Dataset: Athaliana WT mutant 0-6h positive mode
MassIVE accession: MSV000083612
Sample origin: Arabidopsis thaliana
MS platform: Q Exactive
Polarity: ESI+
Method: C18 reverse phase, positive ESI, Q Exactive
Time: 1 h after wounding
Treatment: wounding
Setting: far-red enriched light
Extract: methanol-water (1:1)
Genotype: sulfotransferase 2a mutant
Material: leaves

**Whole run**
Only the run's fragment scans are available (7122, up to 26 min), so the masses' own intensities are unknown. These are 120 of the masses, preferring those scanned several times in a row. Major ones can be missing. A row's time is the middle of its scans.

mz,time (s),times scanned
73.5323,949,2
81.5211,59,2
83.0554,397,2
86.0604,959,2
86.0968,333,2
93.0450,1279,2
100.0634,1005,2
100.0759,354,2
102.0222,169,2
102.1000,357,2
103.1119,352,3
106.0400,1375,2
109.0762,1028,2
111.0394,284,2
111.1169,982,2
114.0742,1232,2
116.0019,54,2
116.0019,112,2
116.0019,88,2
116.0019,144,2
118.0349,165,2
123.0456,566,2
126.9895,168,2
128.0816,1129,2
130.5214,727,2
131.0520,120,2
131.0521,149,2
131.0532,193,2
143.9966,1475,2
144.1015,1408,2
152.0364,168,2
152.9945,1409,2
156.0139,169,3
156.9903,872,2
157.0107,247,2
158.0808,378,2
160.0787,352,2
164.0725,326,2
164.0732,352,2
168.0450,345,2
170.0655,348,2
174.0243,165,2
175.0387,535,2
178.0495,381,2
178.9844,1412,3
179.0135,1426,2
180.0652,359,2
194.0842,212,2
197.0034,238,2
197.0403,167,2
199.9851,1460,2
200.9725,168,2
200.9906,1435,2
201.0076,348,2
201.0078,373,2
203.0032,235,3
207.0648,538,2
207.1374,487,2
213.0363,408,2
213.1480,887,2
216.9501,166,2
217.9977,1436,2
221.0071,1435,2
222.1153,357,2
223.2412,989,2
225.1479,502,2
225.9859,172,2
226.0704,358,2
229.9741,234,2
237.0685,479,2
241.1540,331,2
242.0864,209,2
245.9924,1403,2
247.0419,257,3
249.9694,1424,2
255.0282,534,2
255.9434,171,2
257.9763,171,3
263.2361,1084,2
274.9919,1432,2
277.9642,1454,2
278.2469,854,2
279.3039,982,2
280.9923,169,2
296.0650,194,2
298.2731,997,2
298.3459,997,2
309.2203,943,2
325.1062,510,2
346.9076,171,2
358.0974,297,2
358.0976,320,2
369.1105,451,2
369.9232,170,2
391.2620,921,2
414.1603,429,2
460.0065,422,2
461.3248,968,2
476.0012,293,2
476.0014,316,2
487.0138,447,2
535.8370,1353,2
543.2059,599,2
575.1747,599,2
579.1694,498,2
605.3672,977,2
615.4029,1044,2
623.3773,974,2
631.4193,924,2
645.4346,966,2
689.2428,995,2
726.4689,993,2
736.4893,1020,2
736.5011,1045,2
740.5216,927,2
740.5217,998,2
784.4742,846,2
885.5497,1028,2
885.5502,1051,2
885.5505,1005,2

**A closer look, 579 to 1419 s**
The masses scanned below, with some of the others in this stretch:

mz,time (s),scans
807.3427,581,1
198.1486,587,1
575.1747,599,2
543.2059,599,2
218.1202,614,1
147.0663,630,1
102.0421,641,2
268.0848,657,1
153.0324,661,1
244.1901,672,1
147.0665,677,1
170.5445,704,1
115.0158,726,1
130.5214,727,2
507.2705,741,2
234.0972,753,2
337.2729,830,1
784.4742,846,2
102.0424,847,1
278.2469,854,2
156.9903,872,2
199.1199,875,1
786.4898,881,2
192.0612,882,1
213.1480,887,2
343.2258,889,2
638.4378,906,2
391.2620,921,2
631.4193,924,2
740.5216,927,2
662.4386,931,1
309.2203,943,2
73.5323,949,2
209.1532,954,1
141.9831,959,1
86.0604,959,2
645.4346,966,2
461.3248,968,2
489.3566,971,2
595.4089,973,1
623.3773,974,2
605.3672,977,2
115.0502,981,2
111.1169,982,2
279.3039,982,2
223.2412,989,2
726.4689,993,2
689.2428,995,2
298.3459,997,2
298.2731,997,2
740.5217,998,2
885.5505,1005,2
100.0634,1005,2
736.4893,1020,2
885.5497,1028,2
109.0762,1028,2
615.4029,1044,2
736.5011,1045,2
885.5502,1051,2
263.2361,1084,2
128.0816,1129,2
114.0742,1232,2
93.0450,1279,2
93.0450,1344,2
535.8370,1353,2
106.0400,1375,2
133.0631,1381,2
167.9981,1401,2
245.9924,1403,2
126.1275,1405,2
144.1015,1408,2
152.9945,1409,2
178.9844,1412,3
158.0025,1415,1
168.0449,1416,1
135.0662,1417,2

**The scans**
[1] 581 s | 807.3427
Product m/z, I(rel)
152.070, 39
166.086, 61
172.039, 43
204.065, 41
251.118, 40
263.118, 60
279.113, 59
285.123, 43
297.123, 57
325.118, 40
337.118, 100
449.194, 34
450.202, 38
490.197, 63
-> [M+H]+ of C41H50N4O13; a weak lead is C=CC1=C(C)C(Cc2[nH]c(C3c4[nH]c(Cc5[nH]c(C=O)c(C)c5CCOC5OC(CO)C(O)C(O)C5O)c(C)c4C(=O)C3C(=O)OC)c(CCC(=O)O)c2C)NC1=O or something close to it.
Candidates for C41H50N4O13 [M+H]+, with the chance of each: C=CC1=C(C)C(Cc2[nH]c(C3c4[nH]c(Cc5[nH]c(C=O)c(C)c5CCOC5OC(CO)C(O)C(O)C5O)c(C)c4C(=O)C3C(=O)OC)c(CCC(=O)O)c2C)NC1=O 16%; other 84%
Fragment ions: 490.197 C27H28N3O6+; 450.202 C25H28N3O5+; 449.194 C22H29N2O8+; 337.118 C19H17N2O4+; 325.118 C18H17N2O4+; 251.118 C16H15N2O+; 204.065 C11H10NO3+; 172.039 C10H6NO2+; 166.086 C9H12NO2+; 152.070 C8H10NO2+

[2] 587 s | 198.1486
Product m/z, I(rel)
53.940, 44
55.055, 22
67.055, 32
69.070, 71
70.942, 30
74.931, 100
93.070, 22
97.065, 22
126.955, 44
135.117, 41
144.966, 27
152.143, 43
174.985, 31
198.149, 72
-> Tentative composition C11H20NO2+.
Fragment ions: 198.149 C11H20NO2+ precursor; 152.143 C10H18N+ (loss of CH2O2); 135.117 C10H15+ (loss of CH5NO2); 97.065 C6H9O+; 93.070 C7H9+; 69.070 C5H9+; 67.055 C5H7+; 55.055 C4H7+

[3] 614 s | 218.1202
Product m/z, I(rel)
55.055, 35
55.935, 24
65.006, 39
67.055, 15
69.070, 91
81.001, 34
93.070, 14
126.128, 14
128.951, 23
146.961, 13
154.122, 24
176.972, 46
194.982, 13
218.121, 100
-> Tentative composition C10H20NO2S+. This spectrum alone may not be enough to confirm it.
Candidates for C10H19NO2S [M+H]+, with the chance of each: 9-methylsulfonylnonanenitrile, CS(=O)(=O)CCCCCCCCC#N 33%; other 67%
Fragment ions: 218.121 C10H20NO2S+ precursor; 154.122 C9H16NO+ (loss of CH4OS); 126.128 C8H16N+ (loss of C2H4O2S); 93.070 C7H9+; 81.001 CH5O2S+; 69.070 C5H9+; 67.055 C5H7+; 65.006 CH5OS+; 55.055 C4H7+

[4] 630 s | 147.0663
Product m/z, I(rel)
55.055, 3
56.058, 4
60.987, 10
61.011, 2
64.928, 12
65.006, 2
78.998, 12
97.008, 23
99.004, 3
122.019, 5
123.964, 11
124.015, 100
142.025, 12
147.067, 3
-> Tentative composition C6H12NOS+. The selected precursor is its M+1 isotope peak.

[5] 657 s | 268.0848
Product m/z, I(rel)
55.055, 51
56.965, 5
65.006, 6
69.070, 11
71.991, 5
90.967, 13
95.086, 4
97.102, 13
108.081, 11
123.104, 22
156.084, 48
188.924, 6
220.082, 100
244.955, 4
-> Losses from the precursor: CH4S to 220.082. Small ions: 108.081 C7H10N+, 97.102 C7H13+, 69.070 C5H9+, 55.055 C4H7+. Ranked ion formulas (unconfirmed): C9H18NO6S+, score 0.43. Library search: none.

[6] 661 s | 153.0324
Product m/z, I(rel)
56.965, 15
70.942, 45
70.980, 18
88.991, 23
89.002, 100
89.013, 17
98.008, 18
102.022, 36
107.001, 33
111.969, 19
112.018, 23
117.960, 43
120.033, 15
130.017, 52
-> No formula scored well. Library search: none.

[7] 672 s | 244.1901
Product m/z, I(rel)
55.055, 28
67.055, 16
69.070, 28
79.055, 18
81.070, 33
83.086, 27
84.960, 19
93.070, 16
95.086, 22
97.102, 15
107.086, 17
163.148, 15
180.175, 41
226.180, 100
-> Likely formula C13H25NO3 ([M+H]+, ion C13H26NO3+). Class: Fatty Acyls.
Candidates for C13H25NO3 [M+H]+, with the chance of each: 13-amino-13-oxotridecanoic acid, NC(=O)CCCCCCCCCCCC(=O)O (in silico) 21%; other 79%
Fragment ions: 180.175 C12H22N+ (loss of CH2O2 + H2O); 163.148 C12H19+; 107.086 C8H11+; 97.102 C7H13+; 95.086 C7H11+; 93.070 C7H9+; 83.086 C6H11+; 81.070 C6H9+; 79.055 C6H7+; 69.070 C5H9+; 67.055 C5H7+; 55.055 C4H7+

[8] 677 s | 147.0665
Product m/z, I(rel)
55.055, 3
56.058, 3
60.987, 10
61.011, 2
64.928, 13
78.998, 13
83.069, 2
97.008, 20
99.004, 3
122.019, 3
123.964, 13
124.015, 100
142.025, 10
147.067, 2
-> Tentative composition C6H12NOS+. The selected precursor is its M+1 isotope peak.

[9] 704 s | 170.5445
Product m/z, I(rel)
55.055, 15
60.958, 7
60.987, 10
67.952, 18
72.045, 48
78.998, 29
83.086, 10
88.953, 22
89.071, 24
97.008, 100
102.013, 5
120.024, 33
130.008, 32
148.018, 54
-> No formula scored well. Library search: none.

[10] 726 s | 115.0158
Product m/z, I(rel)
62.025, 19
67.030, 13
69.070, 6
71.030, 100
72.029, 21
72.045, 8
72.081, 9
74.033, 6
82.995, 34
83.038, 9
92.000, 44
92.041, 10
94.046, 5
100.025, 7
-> Small ions: 67.030 C3H3N2+. No formula scored well. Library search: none.

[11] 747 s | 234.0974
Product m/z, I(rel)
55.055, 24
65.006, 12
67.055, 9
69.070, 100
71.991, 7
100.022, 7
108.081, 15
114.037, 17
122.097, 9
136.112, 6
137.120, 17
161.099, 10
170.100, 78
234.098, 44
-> [M+H]+ of C10H19NOS2, probably 1-isothiocyanato-8-methanesulfinyloctane, C[S+]([O-])CCCCCCCCN=C=S.
Candidates for C10H19NOS2 [M+H]+, with the chance of each: 1-isothiocyanato-8-methanesulfinyloctane, C[S+]([O-])CCCCCCCCN=C=S 81%; other 19%
Fragment ions: 234.098 C10H20NOS2+ precursor; 170.100 C9H16NS+ from *CCCCCCCCN=C=S; 161.099 C8H17OS+ from *CCCCCCC[S+](C)[O-]; 136.112 C9H14N+; 122.097 C8H12N+; 114.037 C5H8NS+ from *CCCCN=C=S; 108.081 C7H10N+; 100.022 C4H6NS+ from *CCCN=C=S; 71.991 C2H2NS+; 69.070 C5H9+; 67.055 C5H7+; 65.006 CH5OS+; 55.055 C4H7+

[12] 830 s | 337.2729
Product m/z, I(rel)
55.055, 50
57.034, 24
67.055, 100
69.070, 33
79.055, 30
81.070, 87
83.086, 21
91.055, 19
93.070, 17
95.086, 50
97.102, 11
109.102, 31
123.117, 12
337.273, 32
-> Probably MG 18:2, C21H38O4, as [M+H-H2O]+.
Fragment ions: 337.273 C21H37O3+ precursor; 123.117 C9H15+; 109.102 C8H13+; 97.102 C7H13+; 95.086 C7H11+; 93.070 C7H9+; 91.055 C7H7+; 83.086 C6H11+; 81.070 C6H9+; 79.055 C6H7+; 69.070 C5H9+; 67.055 C5H7+; 57.034 C3H5O+; 55.055 C4H7+

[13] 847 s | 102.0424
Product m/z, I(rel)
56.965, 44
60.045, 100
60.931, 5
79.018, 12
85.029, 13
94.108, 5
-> Small ions: 60.045 C2H6NO+. No formula scored well. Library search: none.

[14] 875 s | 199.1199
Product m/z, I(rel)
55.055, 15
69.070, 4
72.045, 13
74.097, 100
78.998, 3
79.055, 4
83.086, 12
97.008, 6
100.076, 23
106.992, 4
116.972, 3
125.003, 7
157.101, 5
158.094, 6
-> Small ions: 100.076 C5H10NO+, 83.086 C6H11+, 74.097 C4H12N+, 72.045 C3H6NO+, 55.055 C4H7+. Ranked ion formulas (unconfirmed): C6H20N2O3P+, score 0.22. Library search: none.

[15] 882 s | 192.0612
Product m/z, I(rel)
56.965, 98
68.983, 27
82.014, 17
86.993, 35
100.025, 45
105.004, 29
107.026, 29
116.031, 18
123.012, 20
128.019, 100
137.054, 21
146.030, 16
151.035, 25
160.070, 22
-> No formula scored well. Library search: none.

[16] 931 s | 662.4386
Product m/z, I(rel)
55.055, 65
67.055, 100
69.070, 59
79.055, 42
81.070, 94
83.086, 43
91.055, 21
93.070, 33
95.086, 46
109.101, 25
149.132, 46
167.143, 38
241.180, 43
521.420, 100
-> Tentative composition C34H65NO9P+.
Fragment ions: 521.420 C32H57O5+; 241.180 C14H25O3+; 167.143 C11H19O+; 149.132 C11H17+; 109.101 C8H13+; 95.086 C7H11+; 93.070 C7H9+; 91.055 C7H7+; 83.086 C6H11+; 81.070 C6H9+; 79.055 C6H7+; 69.070 C5H9+; 67.055 C5H7+; 55.055 C4H7+

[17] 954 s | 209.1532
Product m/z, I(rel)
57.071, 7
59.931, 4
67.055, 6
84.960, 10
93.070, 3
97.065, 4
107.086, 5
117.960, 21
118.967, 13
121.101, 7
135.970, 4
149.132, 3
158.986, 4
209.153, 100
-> Tentative composition C13H21O2+.

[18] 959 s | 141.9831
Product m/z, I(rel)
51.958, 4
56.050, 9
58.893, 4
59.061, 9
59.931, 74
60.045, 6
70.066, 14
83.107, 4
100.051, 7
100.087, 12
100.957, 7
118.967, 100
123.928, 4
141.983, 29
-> No formula scored well. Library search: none.

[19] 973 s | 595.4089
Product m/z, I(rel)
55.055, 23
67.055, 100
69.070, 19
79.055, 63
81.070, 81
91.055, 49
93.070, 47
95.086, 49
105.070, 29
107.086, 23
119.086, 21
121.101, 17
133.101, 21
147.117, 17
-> Tentative composition C36H55N2O5+.
Fragment ions: 147.117 C11H15+; 133.101 C10H13+; 121.101 C9H13+; 119.086 C9H11+; 107.086 C8H11+; 105.070 C8H9+; 95.086 C7H11+; 93.070 C7H9+; 91.055 C7H7+; 81.070 C6H9+; 79.055 C6H7+; 69.070 C5H9+; 67.055 C5H7+; 55.055 C4H7+

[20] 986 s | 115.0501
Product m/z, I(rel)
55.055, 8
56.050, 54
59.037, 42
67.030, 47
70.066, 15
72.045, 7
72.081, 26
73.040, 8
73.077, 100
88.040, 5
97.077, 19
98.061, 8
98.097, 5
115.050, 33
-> Tentative composition C4H7N2O2+.

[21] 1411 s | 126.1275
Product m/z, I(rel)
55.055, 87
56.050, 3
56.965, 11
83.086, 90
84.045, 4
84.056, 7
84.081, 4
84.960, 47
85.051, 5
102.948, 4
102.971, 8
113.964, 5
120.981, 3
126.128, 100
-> The ion is C8H16N+.
Fragment ions: 126.128 C8H16N+ precursor; 84.081 C5H10N+ (loss of C3H6); 83.086 C6H11+ (loss of C2H5N); 55.055 C4H7+ (loss of C4H9N)

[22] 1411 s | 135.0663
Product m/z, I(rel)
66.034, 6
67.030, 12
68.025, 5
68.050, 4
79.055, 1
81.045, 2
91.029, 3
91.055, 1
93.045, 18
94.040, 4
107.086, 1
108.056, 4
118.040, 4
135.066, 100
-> Likely formula C6H6N4 ([M+H]+, ion C6H7N4+).
Candidates for C6H6N4 [M+H]+, with the chance of each: (4-methylpyrimidin-2-yl)cyanamide, Cc1ccnc(NC#N)n1 13%; 2,5-dimethylimidazo[4,5-d]imidazole, CC1=NC2=NC(C)=NC2=N1 4%; other 83%
Fragment ions: 135.066 C6H7N4+ precursor; 118.040 C6H4N3+ (loss of NH3); 108.056 C5H6N3+ (loss of HCN); 94.040 C4H4N3+ (loss of C2H3N); 93.045 C5H5N2+ (loss of CH2N2); 91.029 C5H3N2+ (loss of CH4N2); 81.045 C4H5N2+ (loss of C2H2N2); 68.050 C4H6N+ (loss of C2HN3); 67.030 C3H3N2+ (loss of C3H4N2); 66.034 C4H4N+ (loss of C2H3N3)

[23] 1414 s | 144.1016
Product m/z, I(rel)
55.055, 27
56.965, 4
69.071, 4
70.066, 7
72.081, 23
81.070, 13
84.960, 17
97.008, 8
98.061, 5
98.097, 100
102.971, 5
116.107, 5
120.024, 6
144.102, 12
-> The ion is C7H14NO2+.
Fragment ions: 144.102 C7H14NO2+ precursor; 116.107 C6H14NO+ (loss of CO); 98.097 C6H12N+ (loss of CH2O2); 98.061 C5H8NO+ (loss of C2H6O); 81.070 C6H9+ (loss of CH5NO2); 72.081 C4H10N+ (loss of C3H4O2); 70.066 C4H8N+ (loss of C3H6O2); 55.055 C4H7+ (loss of C3H7NO2)

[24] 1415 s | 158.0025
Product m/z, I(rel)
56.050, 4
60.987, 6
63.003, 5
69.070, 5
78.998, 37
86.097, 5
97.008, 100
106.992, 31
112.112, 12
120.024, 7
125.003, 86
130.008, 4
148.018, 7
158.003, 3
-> No formula scored well. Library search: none.

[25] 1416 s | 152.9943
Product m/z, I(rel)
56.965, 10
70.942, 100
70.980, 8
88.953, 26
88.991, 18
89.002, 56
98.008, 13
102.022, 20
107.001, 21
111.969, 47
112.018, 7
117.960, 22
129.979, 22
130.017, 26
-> Reads as inorganic or metal-containing ion. A better scan would help confirm this.

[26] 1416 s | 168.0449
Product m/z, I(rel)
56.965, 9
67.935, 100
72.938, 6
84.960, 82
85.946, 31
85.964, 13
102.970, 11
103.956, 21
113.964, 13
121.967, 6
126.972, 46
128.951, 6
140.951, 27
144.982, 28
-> Tentative composition C6H11NNaOS+. Much of the strong signal is not assigned to this ion.

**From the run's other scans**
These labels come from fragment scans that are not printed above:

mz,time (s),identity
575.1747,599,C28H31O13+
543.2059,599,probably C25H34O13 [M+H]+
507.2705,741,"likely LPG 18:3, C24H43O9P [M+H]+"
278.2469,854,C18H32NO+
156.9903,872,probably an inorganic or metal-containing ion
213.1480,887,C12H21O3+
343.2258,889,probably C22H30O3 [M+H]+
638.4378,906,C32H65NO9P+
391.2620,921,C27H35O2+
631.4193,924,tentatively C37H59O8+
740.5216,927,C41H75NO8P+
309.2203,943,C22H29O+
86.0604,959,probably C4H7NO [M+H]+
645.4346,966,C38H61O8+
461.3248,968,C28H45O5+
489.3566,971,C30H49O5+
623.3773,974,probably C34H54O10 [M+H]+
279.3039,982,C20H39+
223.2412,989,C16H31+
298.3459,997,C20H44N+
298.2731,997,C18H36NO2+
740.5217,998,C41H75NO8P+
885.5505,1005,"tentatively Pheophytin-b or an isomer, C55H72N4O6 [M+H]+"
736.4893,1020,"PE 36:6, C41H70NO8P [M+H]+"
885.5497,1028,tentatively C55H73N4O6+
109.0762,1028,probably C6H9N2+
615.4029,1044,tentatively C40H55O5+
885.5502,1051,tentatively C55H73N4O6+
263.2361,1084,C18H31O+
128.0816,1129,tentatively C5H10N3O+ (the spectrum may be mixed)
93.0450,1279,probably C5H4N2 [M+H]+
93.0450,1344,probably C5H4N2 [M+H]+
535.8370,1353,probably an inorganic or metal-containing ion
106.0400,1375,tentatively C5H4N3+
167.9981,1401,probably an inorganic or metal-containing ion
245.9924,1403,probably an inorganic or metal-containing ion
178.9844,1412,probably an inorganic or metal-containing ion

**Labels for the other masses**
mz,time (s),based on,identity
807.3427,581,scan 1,"tentatively C=CC1=C(C)C(Cc2[nH]c(C3c4[nH]c(Cc5[nH]c(C=O)c(C)c5CCOC5OC(CO)C(O)C(O)C5O)c(C)c4C(=O)C3C(=O)OC)c(CCC(=O)O)c2C)NC1=O or an isomer, C41H50N4O13 [M+H]+"
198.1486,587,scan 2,tentatively C11H20NO2+
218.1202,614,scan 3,tentatively C10H20NO2S+
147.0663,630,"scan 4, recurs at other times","perhaps an isotope peak of C6H12NOS+ (perhaps background, or a peak's tail)"
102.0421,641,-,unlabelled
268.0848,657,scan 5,unlabelled
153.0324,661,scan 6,unlabelled
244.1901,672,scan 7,probably C13H25NO3 [M+H]+
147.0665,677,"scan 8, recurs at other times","perhaps an isotope peak of C6H12NOS+ (perhaps background, or a peak's tail)"
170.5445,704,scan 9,unlabelled
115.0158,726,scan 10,unlabelled
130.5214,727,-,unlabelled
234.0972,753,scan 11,"likely 1-isothiocyanato-8-methanesulfinyloctane, C10H19NOS2 [M+H]+"
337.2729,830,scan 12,"likely MG 18:2, C21H38O4 [M+H-H2O]+"
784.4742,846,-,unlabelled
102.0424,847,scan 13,unlabelled
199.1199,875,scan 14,unlabelled
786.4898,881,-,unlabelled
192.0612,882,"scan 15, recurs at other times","unlabelled (perhaps background, or a peak's tail)"
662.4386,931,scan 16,tentatively C34H65NO9P+
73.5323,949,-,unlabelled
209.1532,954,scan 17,tentatively C13H21O2+
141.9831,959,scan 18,unlabelled
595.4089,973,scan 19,tentatively C36H55N2O5+
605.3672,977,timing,probably [M+H-H2O]+ of the molecule that gives 623.3773 (C34H54O10)
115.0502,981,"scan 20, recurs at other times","tentatively C4H7N2O2+ (perhaps background, or a peak's tail)"
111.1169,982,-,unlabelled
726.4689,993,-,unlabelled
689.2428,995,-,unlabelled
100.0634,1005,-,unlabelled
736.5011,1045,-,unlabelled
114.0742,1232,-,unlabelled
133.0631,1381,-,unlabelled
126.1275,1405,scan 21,C8H16N+
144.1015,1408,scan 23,C7H14NO2+
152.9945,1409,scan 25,probably an inorganic or metal-containing ion
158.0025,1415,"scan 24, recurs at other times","unlabelled (perhaps background, or a peak's tail)"
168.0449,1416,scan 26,tentatively C6H11NNaOS+ (the spectrum may be mixed)
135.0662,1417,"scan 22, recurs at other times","probably C6H6N4 [M+H]+ (perhaps background, or a peak's tail)"

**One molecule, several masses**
- At 974 s, 2 masses probably come from one molecule, C34H54O10: 623.3773 [M+H]+ and 605.3672 [M+H-H2O]+.